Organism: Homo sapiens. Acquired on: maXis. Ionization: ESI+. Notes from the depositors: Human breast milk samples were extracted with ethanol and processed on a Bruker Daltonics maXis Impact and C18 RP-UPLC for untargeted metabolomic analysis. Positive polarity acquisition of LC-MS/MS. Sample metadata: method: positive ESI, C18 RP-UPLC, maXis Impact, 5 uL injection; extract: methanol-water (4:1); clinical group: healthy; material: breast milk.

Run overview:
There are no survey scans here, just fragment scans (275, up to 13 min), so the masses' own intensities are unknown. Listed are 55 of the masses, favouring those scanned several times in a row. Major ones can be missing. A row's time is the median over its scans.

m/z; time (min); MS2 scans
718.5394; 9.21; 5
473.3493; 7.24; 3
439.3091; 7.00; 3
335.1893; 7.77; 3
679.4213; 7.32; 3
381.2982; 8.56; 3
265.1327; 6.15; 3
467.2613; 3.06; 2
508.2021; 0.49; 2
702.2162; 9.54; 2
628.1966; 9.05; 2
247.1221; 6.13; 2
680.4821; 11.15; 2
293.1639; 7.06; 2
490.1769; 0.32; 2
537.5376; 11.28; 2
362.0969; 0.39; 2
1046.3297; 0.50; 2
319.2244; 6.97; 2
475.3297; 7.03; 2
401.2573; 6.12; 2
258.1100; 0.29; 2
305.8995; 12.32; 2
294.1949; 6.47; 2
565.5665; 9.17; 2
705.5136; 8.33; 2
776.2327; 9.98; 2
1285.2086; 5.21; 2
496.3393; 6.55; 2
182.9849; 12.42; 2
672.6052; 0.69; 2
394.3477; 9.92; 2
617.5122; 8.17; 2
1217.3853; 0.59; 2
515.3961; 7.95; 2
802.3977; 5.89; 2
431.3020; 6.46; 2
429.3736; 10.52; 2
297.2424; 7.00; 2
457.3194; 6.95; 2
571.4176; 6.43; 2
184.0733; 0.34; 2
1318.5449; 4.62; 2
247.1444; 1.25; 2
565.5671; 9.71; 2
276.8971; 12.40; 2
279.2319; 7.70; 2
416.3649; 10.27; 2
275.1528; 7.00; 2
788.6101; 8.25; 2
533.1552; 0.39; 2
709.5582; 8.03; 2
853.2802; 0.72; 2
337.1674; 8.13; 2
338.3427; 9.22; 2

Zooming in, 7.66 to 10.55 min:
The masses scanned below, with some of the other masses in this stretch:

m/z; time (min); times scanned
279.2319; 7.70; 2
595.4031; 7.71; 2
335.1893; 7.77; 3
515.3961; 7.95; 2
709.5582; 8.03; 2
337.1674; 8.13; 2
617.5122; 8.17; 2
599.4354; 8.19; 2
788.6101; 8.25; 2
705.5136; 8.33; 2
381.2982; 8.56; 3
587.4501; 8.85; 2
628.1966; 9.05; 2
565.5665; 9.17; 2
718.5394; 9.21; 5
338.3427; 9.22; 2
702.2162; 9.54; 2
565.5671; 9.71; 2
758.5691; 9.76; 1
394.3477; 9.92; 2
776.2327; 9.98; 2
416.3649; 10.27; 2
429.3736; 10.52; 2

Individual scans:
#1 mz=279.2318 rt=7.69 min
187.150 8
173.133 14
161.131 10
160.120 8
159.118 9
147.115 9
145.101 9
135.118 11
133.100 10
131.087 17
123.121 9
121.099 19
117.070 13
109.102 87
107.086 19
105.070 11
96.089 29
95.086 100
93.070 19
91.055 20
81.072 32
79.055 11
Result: Ion formula C18H31O2+; adduct and structure open. A better scan would help confirm this. Estimated probability 0.98.
Assigned peaks:
- 93.070 C7H9+
- 95.086 C7H11+
- 105.070 C8H9+
- 107.086 C8H11+
- 109.102 C8H13+
- 117.070 C9H9+
- 145.101 C11H13+

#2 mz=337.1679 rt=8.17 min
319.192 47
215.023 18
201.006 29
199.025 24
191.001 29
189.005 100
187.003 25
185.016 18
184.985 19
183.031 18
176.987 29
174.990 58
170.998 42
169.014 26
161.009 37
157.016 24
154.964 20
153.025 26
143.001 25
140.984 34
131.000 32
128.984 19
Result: Likely metal adduct ion. A better scan would help confirm this. Estimated probability 0.65.

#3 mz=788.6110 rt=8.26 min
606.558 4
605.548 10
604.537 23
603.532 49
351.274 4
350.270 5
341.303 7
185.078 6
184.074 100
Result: Ion C44H87NO8P+, likely [M+H]+ of C44H86NO8P; structure open. Estimated probability 0.90. Likely class: Glycerophospholipids.
Assigned peaks:
- 184.074 C5H15NO4P+
- 350.270 C21H36NO3+
- 603.532 C39H71O4+
- 605.548 C39H73O4+

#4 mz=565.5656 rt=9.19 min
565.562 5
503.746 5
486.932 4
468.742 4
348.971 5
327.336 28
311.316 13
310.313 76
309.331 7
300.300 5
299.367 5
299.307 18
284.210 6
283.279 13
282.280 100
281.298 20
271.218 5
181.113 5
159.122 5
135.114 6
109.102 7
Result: [M+H]+ of C36H72N2O2; probably N-[2-(hexadecanoylamino)ethyl]octadecanamide, CCCCCCCCCCCCCCCCCC(=O)NCCNC(=O)CCCCCCCCCCCCCCC or a near isomer. Estimated probability 0.74. Likely class: Fatty Acyls. A better scan would help confirm this.
Assigned peaks:
- 109.102 C8H13+
- 135.114 C5H15N2O2+
- 282.280 C18H36NO+
- 299.307 C18H39N2O+
- 327.336 C20H43N2O+
- 565.562 C36H73N2O2+ precursor

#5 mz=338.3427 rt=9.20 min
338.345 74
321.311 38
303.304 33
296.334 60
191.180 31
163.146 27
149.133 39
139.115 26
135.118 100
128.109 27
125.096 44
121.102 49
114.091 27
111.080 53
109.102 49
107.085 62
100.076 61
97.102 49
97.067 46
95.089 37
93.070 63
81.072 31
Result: Formula candidates: C22H44NO+, score 0.90. Top candidate: [M+H]+ of C22H43NO. Assuming C22H44NO+: assigned ions: 303.304 C22H39+, 149.133 C11H17+, 135.118 C10H15+, 125.096 C8H13O+, 121.102 C9H13+, 114.091 C6H12NO+, 111.080 C7H11O+, 109.102 C8H13+, 107.085 C8H11+, 100.076 C5H10NO+, 97.102 C7H13+, 93.070 C7H9+.

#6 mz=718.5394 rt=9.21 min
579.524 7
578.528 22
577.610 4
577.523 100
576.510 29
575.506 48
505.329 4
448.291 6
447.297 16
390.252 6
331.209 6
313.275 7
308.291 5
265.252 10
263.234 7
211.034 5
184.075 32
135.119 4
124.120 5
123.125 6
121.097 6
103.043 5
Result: Ion formula C39H77NO8P+; adduct and structure open.

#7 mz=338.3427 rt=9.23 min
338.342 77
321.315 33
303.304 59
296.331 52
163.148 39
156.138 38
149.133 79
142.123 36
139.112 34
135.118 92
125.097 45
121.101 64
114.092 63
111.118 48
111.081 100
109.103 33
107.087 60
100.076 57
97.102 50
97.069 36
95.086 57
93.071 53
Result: Ion C22H44NO+, likely [M+H]+ of C22H43NO; structure open. Estimated probability 0.95. Likely class: Fatty Acyls.
Assigned peaks:
- 95.086 C7H11+
- 100.076 C5H10NO+
- 111.081 C7H11O+
- 114.092 C6H12NO+
- 121.101 C9H13+
- 125.097 C8H13O+
- 135.118 C10H15+
- 139.112 C9H15O+
- 142.123 C8H16NO+
- 156.138 C9H18NO+
- 163.148 C12H19+
- 296.331 C20H42N+ (C2H2O lost)
- 303.304 C22H39+ (H2O + NH3 lost)
- 321.315 C22H41O+ (NH3 lost)
- 338.342 C22H44NO+ precursor

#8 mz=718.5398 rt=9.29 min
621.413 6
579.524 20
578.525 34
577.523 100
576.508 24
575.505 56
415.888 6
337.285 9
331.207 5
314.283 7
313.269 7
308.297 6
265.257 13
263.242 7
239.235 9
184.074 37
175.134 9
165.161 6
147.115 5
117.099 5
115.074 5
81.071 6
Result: Ion formula C39H77NO8P+; adduct and structure open. Estimated probability 0.97. Likely class: Glycerophospholipids. A better scan would help confirm this.
Assigned peaks:
- 81.071 C6H9+
- 175.134 C9H19O3+
- 184.074 C5H15NO4P+
- 314.283 C22H36N+
- 331.207 C24H27O+
- 337.285 C18H42O3P+
- 575.505 C37H67O4+

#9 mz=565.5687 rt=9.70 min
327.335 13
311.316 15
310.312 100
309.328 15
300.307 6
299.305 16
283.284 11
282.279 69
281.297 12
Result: [M+H]+ of C36H72N2O2; probably N-[2-(hexadecanoylamino)ethyl]octadecanamide, CCCCCCCCCCCCCCCCCC(=O)NCCNC(=O)CCCCCCCCCCCCCCC or a near isomer. Estimated probability 0.71. Likely class: Fatty Acyls. A better scan would help confirm this.
Assigned peaks:
- 282.279 C18H36NO+
- 299.305 C18H39N2O+
- 310.312 C20H40NO+
- 327.335 C20H43N2O+

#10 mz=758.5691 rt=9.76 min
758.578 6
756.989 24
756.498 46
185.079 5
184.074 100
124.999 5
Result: phosphatidylcholine; PC 34:2; C42H80NO8P; [M+H]+.

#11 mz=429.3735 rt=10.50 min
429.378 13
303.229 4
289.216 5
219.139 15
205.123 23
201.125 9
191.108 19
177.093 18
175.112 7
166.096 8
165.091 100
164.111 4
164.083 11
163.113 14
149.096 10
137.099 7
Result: Ion formula C29H49O2+; adduct and structure open. Estimated probability 0.99. Likely class: Prenol lipids.
Assigned peaks:
- 149.096 C10H13O+
- 164.083 C10H12O2+•
- 165.091 C10H13O2+
- 175.112 C12H15O+
- 191.108 C12H15O2+
- 205.123 C13H17O2+
- 219.139 C14H19O2+
- 289.216 C19H29O2+
Chance of each structure:
- 0.12 Cc1c(C)c2c(c(C)c1O)C=CC(C)(CCCC(C)CCCC(C)CCCC(C)C)O2 as [M+H]+
- 0.09 Tocopherylquinone, CC1=C(C)C(=O)C(CCC(C)(O)CCCC(C)CCCC(C)CCCC(C)C)=C(C)C1=O as [M+H-H2O]+
- 0.04 Cc1c(C)c2c(c(C)c1O)CCC(C)(CCCC(C)CCCC(C)CCCC(C)(C)O)O2 as [M+H-H2O]+
- 0.03 13-hydroxy-alpha-tocopherol, Cc1c(C)c2c(c(C)c1O)CCC(C)(CCCC(C)CCCC(C)CCCC(C)CO)O2 as [M+H-H2O]+
- 0.72 not listed

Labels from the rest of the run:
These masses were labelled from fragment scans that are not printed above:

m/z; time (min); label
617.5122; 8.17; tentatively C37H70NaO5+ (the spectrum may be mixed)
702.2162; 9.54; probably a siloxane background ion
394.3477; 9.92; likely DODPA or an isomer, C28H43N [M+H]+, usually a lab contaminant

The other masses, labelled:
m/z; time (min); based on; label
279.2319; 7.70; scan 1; probably C18H31O2+
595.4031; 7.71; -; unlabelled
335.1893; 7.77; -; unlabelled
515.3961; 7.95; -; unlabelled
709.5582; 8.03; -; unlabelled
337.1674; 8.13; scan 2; probably a metal adduct ion
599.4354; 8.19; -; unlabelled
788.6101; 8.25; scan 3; probably C44H86NO8P [M+H]+
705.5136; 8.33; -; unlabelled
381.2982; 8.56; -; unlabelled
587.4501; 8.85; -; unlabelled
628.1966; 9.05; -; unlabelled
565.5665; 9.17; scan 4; likely N-[2-(hexadecanoylamino)ethyl]octadecanamide or an isomer, C36H72N2O2 [M+H]+, usually a lab contaminant
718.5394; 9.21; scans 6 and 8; probably C39H77NO8P+
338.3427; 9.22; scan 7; probably C22H43NO [M+H]+
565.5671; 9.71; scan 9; likely N-[2-(hexadecanoylamino)ethyl]octadecanamide or an isomer, C36H72N2O2 [M+H]+, usually a lab contaminant
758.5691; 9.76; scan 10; PC 34:2, C42H80NO8P [M+H]+
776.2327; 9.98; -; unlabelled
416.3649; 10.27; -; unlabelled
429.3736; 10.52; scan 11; C29H49O2+